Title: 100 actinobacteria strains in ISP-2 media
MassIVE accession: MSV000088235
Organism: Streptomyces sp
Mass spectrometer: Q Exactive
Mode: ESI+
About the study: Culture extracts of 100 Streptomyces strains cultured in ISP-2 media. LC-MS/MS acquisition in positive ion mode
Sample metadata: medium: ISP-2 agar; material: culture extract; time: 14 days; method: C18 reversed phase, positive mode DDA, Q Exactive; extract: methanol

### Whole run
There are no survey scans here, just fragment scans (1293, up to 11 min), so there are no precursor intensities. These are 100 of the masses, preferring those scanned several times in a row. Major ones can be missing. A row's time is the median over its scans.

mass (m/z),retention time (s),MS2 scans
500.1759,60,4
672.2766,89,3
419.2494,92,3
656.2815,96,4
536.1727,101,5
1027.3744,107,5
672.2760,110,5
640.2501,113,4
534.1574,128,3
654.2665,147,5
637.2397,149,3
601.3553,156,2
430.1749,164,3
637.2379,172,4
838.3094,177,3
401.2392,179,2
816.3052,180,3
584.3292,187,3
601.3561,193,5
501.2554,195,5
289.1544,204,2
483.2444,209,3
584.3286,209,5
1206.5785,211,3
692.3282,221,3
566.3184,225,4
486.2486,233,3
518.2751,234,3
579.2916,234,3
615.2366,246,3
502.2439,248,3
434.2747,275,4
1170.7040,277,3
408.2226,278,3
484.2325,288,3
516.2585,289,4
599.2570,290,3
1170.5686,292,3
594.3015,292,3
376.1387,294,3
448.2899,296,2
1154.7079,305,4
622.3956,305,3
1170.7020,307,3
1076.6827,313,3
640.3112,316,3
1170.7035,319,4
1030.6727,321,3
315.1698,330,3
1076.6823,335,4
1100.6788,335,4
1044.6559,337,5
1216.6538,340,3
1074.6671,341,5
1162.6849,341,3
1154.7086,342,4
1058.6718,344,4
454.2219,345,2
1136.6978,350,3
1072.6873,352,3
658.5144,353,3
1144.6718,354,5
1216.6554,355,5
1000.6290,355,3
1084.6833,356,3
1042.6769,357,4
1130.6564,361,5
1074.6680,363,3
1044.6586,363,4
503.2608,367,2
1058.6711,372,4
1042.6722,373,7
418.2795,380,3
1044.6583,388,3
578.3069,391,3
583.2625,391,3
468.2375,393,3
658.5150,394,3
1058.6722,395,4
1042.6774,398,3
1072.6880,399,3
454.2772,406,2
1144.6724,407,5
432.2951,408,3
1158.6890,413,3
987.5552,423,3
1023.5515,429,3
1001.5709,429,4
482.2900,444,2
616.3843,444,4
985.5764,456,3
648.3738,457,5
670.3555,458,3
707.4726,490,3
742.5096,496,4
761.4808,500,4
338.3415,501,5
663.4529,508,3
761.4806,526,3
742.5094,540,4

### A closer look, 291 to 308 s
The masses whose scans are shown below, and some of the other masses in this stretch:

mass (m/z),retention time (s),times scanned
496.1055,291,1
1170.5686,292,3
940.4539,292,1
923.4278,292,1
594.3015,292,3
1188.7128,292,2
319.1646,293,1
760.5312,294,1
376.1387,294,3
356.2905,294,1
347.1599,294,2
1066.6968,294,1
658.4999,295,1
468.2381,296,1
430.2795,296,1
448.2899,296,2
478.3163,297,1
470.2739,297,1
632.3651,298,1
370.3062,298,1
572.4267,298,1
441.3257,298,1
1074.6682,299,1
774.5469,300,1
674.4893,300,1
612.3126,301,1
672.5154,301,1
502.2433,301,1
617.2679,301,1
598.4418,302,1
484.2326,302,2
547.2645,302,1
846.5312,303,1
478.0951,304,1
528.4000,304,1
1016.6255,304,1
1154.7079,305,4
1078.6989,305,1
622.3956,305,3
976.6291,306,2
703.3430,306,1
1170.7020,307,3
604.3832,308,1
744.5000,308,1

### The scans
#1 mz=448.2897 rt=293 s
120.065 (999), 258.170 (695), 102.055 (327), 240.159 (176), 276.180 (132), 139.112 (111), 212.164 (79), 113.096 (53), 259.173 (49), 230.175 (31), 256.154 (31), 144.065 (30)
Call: C22H42NO8+; most likely C22H41NO8 as [M+H]+. No structure assigned. Confidence 0.97. Likely class: Carboxylic acids and derivatives.
Peak formulas, by exact mass:
- 276.180 = C13H26NO5+
- 258.170 = C13H24NO4+
- 240.159 = C13H22NO3+
- 212.164 = C12H22NO2+
- 139.112 = C9H15O+
- 120.065 = C4H10NO3+
- 113.096 = C7H13O+
- 102.055 = C4H8NO2+

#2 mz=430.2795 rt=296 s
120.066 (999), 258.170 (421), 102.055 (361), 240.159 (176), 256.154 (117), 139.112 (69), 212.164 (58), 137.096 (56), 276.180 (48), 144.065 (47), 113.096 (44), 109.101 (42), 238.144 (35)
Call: Elutes with scan 1, and the two masses fit one molecule, C22H41NO8, as [M+H]+ there and [M+H-H2O]+ here. That would make the ion C22H40NO7+.
Peak formulas, by exact mass:
- 276.180 = C13H26NO5+
- 258.170 = C13H24NO4+
- 256.154 = C13H22NO4+
- 240.159 = C13H22NO3+
- 212.164 = C12H22NO2+
- 144.065 = C6H10NO3+
- 139.112 = C9H15O+
- 137.096 = C9H13O+
- 120.066 = C4H10NO3+
- 113.096 = C7H13O+
- 109.101 = C8H13+
- 102.055 = C4H8NO2+

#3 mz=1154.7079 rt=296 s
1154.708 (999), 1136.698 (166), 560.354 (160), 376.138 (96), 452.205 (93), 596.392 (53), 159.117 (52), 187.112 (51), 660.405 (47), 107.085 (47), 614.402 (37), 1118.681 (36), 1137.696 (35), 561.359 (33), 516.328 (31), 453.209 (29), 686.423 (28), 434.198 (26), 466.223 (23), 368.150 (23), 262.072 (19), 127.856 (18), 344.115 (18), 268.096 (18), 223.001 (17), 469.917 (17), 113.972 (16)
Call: Best ion formula, uncertain: C63H100N3O16+. A better scan would help confirm this. Confidence 0.72.
Peak formulas, by exact mass:
- 1154.708 = C63H100N3O16+ (precursor)
- 1136.698 = C63H98N3O15+ (H2O lost)
- 686.423 = C34H60N3O11+
- 660.405 = C32H58N3O11+
- 516.328 = C25H46N3O8+
- 452.205 = C26H30NO6+
- 434.198 = C14H32N3O12+
- 376.138 = C19H22NO7+
- 368.150 = C21H22NO5+
- 344.115 = C21H16N2O3+•
- 268.096 = C16H14NO3+
- 187.112 = C13H15O+
- 159.117 = C12H15+
- 107.085 = C8H11+

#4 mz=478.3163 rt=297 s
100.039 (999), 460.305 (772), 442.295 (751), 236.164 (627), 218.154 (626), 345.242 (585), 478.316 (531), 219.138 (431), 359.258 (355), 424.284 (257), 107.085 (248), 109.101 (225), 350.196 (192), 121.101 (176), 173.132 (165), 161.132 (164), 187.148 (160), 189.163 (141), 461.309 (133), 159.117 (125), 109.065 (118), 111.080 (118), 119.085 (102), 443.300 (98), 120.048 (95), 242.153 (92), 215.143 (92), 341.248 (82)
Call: Ion formula C27H44NO6+; adduct and structure open. Confidence 0.99.
Peak formulas, by exact mass:
- 478.316 = C27H44NO6+ (precursor)
- 460.305 = C27H42NO5+ (H2O lost)
- 442.295 = C27H40NO4+ (2 H2O lost)
- 424.284 = C27H38NO3+ (3 H2O lost)
- 359.258 = C23H35O3+
- 350.196 = C19H28NO5+
- 345.242 = C22H33O3+
- 341.248 = C23H33O2+
- 242.153 = C16H20NO+
- 236.164 = C14H22NO2+
- 219.138 = C14H19O2+
- 218.154 = C14H20NO+
- 215.143 = C15H19O+
- 189.163 = C14H21+
- 187.148 = C14H19+
- 173.132 = C13H17+
- 161.132 = C12H17+
- 159.117 = C12H15+
- 121.101 = C9H13+
- 119.085 = C9H11+
- 111.080 = C7H11O+
- 109.101 = C8H13+
- 109.065 = C7H9O+
- 107.085 = C8H11+
- 100.039 = C4H6NO2+

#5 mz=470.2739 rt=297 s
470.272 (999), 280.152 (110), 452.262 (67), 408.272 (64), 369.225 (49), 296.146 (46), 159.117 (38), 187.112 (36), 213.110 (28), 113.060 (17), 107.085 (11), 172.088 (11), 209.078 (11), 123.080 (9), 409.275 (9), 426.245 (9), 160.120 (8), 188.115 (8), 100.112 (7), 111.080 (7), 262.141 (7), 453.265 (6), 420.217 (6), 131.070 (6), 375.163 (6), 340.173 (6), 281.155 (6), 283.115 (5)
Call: By mass alone: 159.117 C12H15+, 131.070 C6H11O3+, 123.080 C8H11O+, 113.060 C6H9O2+, 111.080 C7H11O+, 107.085 C8H11+, 100.112 C6H14N+.

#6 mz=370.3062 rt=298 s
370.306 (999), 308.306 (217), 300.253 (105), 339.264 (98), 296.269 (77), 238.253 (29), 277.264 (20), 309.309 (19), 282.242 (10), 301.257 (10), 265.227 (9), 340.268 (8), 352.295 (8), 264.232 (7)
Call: C20H40N3O3+; most likely C20H39N3O3 as [M+H]+. No structure assigned. Confidence 0.95.
Peak formulas, by exact mass:
- 370.306 = C20H40N3O3+ (precursor)
- 339.264 = C19H35N2O3+ (CH5N lost)
- 308.306 = C19H38N3+ (CH2O3 lost)
- 300.253 = C17H34NO3+ (C3H6N2 lost)
- 296.269 = C17H34N3O+ (C3H6O2 lost)
- 282.242 = C17H32NO2+ (C3H8N2O lost)
- 277.264 = C18H33N2+ (C2H7NO3 lost)
- 265.227 = C16H29N2O+
- 238.253 = C16H32N+

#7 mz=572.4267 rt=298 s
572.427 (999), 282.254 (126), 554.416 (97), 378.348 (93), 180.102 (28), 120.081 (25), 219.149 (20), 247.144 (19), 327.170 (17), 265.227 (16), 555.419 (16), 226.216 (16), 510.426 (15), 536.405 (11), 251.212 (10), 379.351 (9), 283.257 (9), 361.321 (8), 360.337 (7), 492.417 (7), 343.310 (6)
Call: Best formula C30H57N3O7 as [M+H]+; not identified further.
Peak formulas, by exact mass:
- 572.427 = C30H58N3O7+ (precursor)
- 554.416 = C30H56N3O6+ (H2O lost)
- 536.405 = C30H54N3O5+ (2 H2O lost)
- 510.426 = C29H56N3O4+ (CH2O3 lost)
- 492.417 = C29H54N3O3+ (CH4O4 lost)
- 378.348 = C23H44N3O+
- 361.321 = C23H41N2O+
- 360.337 = C23H42N3+
- 282.254 = C16H32N3O+
- 265.227 = C16H29N2O+
- 251.212 = C15H27N2O+
- 247.144 = C14H19N2O2+
- 226.216 = C14H28NO+
- 219.149 = C13H19N2O+
- 180.102 = C10H14NO2+
- 120.081 = C8H10N+

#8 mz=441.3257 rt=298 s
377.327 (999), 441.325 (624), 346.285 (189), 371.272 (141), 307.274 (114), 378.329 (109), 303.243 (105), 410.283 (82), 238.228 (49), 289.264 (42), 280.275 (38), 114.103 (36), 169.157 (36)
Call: Candidate ion formulas, none certain: C23H45N4O2S+ 0.28.

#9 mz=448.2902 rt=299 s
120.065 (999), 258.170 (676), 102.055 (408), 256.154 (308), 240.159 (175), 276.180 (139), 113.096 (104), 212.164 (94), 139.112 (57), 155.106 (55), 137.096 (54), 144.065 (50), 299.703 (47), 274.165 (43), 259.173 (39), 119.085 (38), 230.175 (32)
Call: C22H42NO8+; most likely C22H41NO8 as [M+H]+. No structure assigned. Confidence 0.97. Likely class: Carboxylic acids and derivatives.
Peak formulas, by exact mass:
- 276.180 = C13H26NO5+
- 274.165 = C13H24NO5+
- 258.170 = C13H24NO4+
- 256.154 = C13H22NO4+
- 240.159 = C13H22NO3+
- 212.164 = C12H22NO2+
- 155.106 = C9H15O2+
- 144.065 = C6H10NO3+
- 139.112 = C9H15O+
- 137.096 = C9H13O+
- 120.065 = C4H10NO3+
- 113.096 = C7H13O+
- 102.055 = C4H8NO2+

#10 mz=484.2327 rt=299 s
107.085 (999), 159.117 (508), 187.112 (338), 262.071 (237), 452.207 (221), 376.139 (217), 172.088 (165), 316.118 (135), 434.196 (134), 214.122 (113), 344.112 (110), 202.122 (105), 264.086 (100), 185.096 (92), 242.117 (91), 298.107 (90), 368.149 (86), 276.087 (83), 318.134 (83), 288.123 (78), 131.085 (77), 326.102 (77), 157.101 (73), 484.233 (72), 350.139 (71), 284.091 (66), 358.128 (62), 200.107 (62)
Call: Ion formula C27H34NO7+; adduct and structure open. Confidence 0.98.
Peak formulas, by exact mass:
- 484.233 = C27H34NO7+ (precursor)
- 452.207 = C26H30NO6+ (CH4O lost)
- 434.196 = C26H28NO5+
- 376.139 = C19H22NO7+
- 368.149 = C21H22NO5+
- 358.128 = C19H20NO6+
- 350.139 = C21H20NO4+
- 344.112 = C18H18NO6+
- 326.102 = C18H16NO5+
- 318.134 = C17H20NO5+
- 316.118 = C17H18NO5+
- 298.107 = C17H16NO4+
- 288.123 = C16H18NO4+
- 284.091 = C16H14NO4+
- 276.087 = C14H14NO5+
- 264.086 = C13H14NO5+
- 262.071 = C13H12NO5+
- 242.117 = C15H16NO2+
- 214.122 = C14H16NO+
- 202.122 = C13H16NO+
- 200.107 = C13H14NO+
- 187.112 = C13H15O+
- 185.096 = C13H13O+
- 172.088 = C12H12O+•
- 159.117 = C12H15+
- 157.101 = C12H13+
- 131.085 = C10H11+
- 107.085 = C8H11+

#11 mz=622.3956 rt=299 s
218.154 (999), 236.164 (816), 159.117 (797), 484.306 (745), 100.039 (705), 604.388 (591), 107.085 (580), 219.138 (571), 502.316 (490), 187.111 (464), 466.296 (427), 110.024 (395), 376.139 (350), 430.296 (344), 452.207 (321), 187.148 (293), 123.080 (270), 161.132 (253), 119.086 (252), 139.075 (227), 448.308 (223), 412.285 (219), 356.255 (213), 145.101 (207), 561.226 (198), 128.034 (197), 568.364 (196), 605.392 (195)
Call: Losses from the precursor: 3 H2O to 568.364. By mass alone: 161.132 C12H17+, 159.117 C12H15+, 145.101 C11H13+, 139.075 C8H11O2+, 128.034 C5H6NO3+, 123.080 C8H11O+, 119.086 C9H11+, 110.024 C5H4NO2+, 107.085 C8H11+, 100.039 C4H6NO2+.

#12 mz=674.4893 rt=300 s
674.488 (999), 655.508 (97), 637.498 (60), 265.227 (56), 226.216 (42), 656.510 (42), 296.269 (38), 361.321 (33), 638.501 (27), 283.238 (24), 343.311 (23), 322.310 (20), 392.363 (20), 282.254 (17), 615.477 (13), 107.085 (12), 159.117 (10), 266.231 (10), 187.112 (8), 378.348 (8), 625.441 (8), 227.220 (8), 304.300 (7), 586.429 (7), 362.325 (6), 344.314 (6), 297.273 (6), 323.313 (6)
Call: By mass alone: 159.117 C12H15+, 107.085 C8H11+.

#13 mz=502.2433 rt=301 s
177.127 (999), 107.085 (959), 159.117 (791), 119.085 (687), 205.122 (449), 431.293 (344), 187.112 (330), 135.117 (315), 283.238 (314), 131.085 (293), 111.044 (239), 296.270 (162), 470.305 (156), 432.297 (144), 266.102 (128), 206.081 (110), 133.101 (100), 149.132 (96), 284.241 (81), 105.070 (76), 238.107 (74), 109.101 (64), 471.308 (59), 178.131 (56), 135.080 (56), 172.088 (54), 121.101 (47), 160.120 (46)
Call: Ion formula C27H36NO8+; adduct and structure open. This ion alone may not settle the call. Confidence 0.92.
Peak formulas, by exact mass:
- 266.102 = C13H16NO5+
- 238.107 = C12H16NO4+
- 206.081 = C11H12NO3+
- 205.122 = C13H17O2+
- 187.112 = C13H15O+
- 177.127 = C12H17O+
- 159.117 = C12H15+
- 149.132 = C11H17+
- 135.117 = C10H15+
- 135.080 = C9H11O+
- 133.101 = C10H13+
- 131.085 = C10H11+
- 121.101 = C9H13+
- 119.085 = C9H11+
- 111.044 = C6H7O2+
- 109.101 = C8H13+
- 107.085 = C8H11+
- 105.070 = C8H9+

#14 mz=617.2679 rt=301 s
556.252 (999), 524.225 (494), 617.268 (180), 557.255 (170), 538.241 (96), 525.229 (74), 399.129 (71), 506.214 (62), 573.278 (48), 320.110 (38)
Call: C29H42N2NaO11+; most likely C29H42N2O11 as [M+Na]+. No structure assigned. Confidence 0.98.
Peak formulas, by exact mass:
- 617.268 = C29H42N2NaO11+ (precursor)
- 573.278 = C28H42N2NaO9+ (CO2 lost)
- 556.252 = C28H39NNaO9+ (CH3NO2 lost)
- 538.241 = C28H37NNaO8+ (CH5NO3 lost)
- 524.225 = C27H35NNaO8+ (C2H7NO3 lost)
- 399.129 = C18H23O10+

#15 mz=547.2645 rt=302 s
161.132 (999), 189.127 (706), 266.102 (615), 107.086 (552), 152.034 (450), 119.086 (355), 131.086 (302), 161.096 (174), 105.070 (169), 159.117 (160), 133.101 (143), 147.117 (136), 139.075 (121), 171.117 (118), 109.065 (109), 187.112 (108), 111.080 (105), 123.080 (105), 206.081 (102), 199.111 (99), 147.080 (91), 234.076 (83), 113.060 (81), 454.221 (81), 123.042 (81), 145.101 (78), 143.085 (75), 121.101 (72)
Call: C28H39N2O9+; most likely C28H38N2O9 as [M+H]+. No structure assigned. Confidence 0.79.
Structure candidates for C28H38N2O9 [M+H]+, most likely first:
- 14% 17-O-Demethylgeldanamycin, COC1C=CC=C(C)C(=O)NC2=CC(=O)C(=O)C(=C2O)CC(C)CC(OC)C(O)C(C)C=C(C)C1OC(N)=O
- 11% 8-demethylgeldanamycin, COC1=C2CC(C)CC(OC)C(O)C(C)C=CC(OC(N)=O)C(OC)C=CC=C(C)C(O)=NC(=CC1=O)C2=O
- 8% COC1CCC=C(C)C(=O)NC2=CC(=O)C(=O)C(=C2O)C2OC(C(C)C=C(C)C1OC(N)=O)C(OC)CC2C
- 8% COC1C=CC=C(C)C(O)=NC2=CC(=O)C=C(C2=O)C(OC)C(C)CC(O)C(O)C(C)C=C(C)C1OC(N)=O
- 4% COC1CC(C)C(OC)C2=CC(=O)C=C(NC(=O)C(C)=CC=CC(O)C(OC(N)=O)C(C)=CC(C)C1O)C2=O
- 55% not listed
Peak formulas, by exact mass:
- 454.221 = C26H32NO6+ (C2H7NO3 lost)
- 266.102 = C13H16NO5+
- 234.076 = C12H12NO4+
- 206.081 = C11H12NO3+
- 199.111 = C14H15O+
- 189.127 = C13H17O+
- 187.112 = C13H15O+
- 171.117 = C13H15+
- 161.132 = C12H17+
- 161.096 = C11H13O+
- 159.117 = C12H15+
- 152.034 = C7H6NO3+
- 147.117 = C11H15+
- 147.080 = C10H11O+
- 145.101 = C11H13+
- 143.085 = C11H11+
- 139.075 = C8H11O2+
- 133.101 = C10H13+
- 131.086 = C10H11+
- 123.080 = C8H11O+
- 121.101 = C9H13+
- 119.086 = C9H11+
- 113.060 = C6H9O2+
- 111.080 = C7H11O+
- 109.065 = C7H9O+
- 107.086 = C8H11+
- 105.070 = C8H9+

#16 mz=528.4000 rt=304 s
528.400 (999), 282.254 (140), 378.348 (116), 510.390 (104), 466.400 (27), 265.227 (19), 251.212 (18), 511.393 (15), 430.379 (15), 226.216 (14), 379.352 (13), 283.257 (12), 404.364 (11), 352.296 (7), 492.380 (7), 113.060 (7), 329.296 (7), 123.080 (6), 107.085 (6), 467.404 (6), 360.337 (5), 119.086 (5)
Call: C28H54N3O6+; most likely C28H53N3O6 as [M+H]+. No structure assigned. Confidence 0.75.
Peak formulas, by exact mass:
- 528.400 = C28H54N3O6+ (precursor)
- 510.390 = C28H52N3O5+ (H2O lost)
- 492.380 = C28H50N3O4+ (2 H2O lost)
- 466.400 = C27H52N3O3+ (CH2O3 lost)
- 430.379 = C27H48N3O+
- 404.364 = C25H46N3O+
- 378.348 = C23H44N3O+
- 352.296 = C20H38N3O2+
- 282.254 = C16H32N3O+
- 265.227 = C16H29N2O+
- 251.212 = C15H27N2O+
- 226.216 = C14H28NO+
- 123.080 = C8H11O+
- 113.060 = C6H9O2+
- 107.085 = C8H11+

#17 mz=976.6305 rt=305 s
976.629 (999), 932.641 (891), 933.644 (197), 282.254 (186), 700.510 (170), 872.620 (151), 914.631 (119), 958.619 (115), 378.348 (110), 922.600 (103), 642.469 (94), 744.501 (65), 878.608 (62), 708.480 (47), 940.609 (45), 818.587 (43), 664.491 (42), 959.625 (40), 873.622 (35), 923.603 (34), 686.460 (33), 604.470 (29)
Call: Losses from the precursor: H2O to 958.619, CO2 to 932.641, 3 H2O to 922.600.

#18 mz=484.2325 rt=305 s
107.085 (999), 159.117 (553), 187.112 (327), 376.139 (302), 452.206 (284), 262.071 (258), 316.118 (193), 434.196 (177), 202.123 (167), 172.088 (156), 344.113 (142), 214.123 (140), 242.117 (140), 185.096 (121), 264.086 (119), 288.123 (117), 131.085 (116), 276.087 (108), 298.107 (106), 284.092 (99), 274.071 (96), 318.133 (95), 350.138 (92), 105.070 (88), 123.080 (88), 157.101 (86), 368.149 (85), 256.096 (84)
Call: Ion formula C27H34NO7+; adduct and structure open. Confidence 0.98.
Peak formulas, by exact mass:
- 452.206 = C26H30NO6+ (CH4O lost)
- 434.196 = C26H28NO5+
- 376.139 = C19H22NO7+
- 368.149 = C21H22NO5+
- 350.138 = C21H20NO4+
- 344.113 = C18H18NO6+
- 318.133 = C17H20NO5+
- 316.118 = C17H18NO5+
- 298.107 = C17H16NO4+
- 288.123 = C16H18NO4+
- 284.092 = C16H14NO4+
- 276.087 = C14H14NO5+
- 274.071 = C14H12NO5+
- 264.086 = C13H14NO5+
- 262.071 = C13H12NO5+
- 256.096 = C15H14NO3+
- 242.117 = C15H16NO2+
- 214.123 = C14H16NO+
- 202.123 = C13H16NO+
- 187.112 = C13H15O+
- 185.096 = C13H13O+
- 172.088 = C12H12O+•
- 159.117 = C12H15+
- 157.101 = C12H13+
- 131.085 = C10H11+
- 123.080 = C8H11O+
- 107.085 = C8H11+
- 105.070 = C8H9+

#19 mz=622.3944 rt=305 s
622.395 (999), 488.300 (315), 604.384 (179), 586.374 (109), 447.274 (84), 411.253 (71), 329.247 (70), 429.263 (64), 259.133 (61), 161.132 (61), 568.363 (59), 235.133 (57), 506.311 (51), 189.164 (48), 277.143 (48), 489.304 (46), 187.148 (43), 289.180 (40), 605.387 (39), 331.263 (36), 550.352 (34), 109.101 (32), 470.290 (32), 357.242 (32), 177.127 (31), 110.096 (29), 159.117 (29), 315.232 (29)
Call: Best ion formula, uncertain: C34H56NO9+. Confidence 0.84.
Peak formulas, by exact mass:
- 622.395 = C34H56NO9+ (precursor)
- 604.384 = C34H54NO8+ (H2O lost)
- 586.374 = C34H52NO7+ (2 H2O lost)
- 568.363 = C34H50NO6+ (3 H2O lost)
- 550.352 = C34H48NO5+
- 506.311 = C28H44NO7+
- 488.300 = C28H42NO6+
- 447.274 = C26H39O6+
- 429.263 = C26H37O5+
- 357.242 = C23H33O3+
- 331.263 = C22H35O2+
- 329.247 = C22H33O2+
- 315.232 = C21H31O2+
- 289.180 = C18H25O3+
- 277.143 = C16H21O4+
- 259.133 = C16H19O3+
- 235.133 = C14H19O3+
- 189.164 = C14H21+
- 187.148 = C14H19+
- 177.127 = C12H17O+
- 161.132 = C12H17+
- 159.117 = C12H15+
- 110.096 = C7H12N+
- 109.101 = C8H13+

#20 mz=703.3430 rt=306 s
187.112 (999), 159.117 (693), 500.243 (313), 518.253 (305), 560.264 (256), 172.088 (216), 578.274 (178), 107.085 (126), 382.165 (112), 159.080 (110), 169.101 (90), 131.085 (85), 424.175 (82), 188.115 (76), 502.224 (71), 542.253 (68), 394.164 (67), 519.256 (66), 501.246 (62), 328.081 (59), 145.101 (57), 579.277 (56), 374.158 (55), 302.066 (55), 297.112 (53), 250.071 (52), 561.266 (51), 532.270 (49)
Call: Best ion formula, uncertain: C36H51N2O12+. Confidence 0.72.
Peak formulas, by exact mass:
- 578.274 = C33H40NO8+
- 560.264 = C33H38NO7+
- 542.253 = C33H36NO6+
- 424.175 = C24H26NO6+
- 394.164 = C23H24NO5+
- 382.165 = C22H24NO5+
- 374.158 = C20H24NO6+
- 328.081 = C17H14NO6+
- 302.066 = C15H12NO6+
- 297.112 = C18H17O4+
- 250.071 = C12H12NO5+
- 187.112 = C13H15O+
- 172.088 = C12H12O+•
- 169.101 = C13H13+
- 159.117 = C12H15+
- 159.080 = C11H11O+
- 145.101 = C11H13+
- 131.085 = C10H11+
- 107.085 = C8H11+

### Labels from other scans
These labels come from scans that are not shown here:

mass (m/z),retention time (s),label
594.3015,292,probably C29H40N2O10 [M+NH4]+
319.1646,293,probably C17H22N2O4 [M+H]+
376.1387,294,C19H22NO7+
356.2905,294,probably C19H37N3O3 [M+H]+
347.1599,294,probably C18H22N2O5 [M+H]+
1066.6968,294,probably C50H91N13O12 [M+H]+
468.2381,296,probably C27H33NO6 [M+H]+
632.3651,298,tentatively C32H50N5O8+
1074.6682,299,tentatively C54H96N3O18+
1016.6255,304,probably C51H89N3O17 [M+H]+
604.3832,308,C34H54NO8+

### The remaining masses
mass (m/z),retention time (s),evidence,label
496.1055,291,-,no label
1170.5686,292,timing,probably [2M+NH4]+ of the molecule that gives 594.3015 (C29H40N2O10)
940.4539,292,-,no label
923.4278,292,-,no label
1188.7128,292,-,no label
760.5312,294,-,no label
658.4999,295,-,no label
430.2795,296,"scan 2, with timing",probably [M+H-H2O]+ of the molecule that gives 448.2899 (C22H41NO8)
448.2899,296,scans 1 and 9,probably C22H41NO8 [M+H]+
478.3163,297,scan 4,C27H44NO6+
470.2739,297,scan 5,no label
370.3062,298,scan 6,probably C20H39N3O3 [M+H]+
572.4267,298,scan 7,probably C30H57N3O7 [M+H]+
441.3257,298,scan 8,no label
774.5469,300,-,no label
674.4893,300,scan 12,no label
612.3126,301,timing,probably [M+NH4]+ of the molecule that gives 617.2679 (C29H42N2O11)
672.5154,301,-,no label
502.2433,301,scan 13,probably C27H36NO8+
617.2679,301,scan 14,probably C29H42N2O11 [M+Na]+
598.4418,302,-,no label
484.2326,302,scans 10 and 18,C27H34NO7+
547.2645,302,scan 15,probably C28H38N2O9 [M+H]+
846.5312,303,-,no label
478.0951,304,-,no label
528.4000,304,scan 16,probably C28H53N3O6 [M+H]+
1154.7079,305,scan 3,tentatively C63H100N3O16+
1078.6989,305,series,"probably a PEG-type polymer or detergent, one of a series 44.026 Da apart in neutral mass"
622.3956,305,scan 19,tentatively C34H56NO9+
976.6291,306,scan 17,no label
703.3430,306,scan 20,tentatively C36H51N2O12+
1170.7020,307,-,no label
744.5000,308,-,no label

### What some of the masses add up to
- At 292 s, 2 masses probably come from one molecule, C29H40N2O10: 594.3015 [M+NH4]+ and 1170.5686 [2M+NH4]+.
- At 296 s, 2 masses probably come from one molecule, C22H41NO8: 448.2899 [M+H]+ and 430.2795 [M+H-H2O]+.
- At 301 s, 2 masses probably come from one molecule, C29H42N2O11: 617.2679 [M+Na]+ and 612.3126 [M+NH4]+.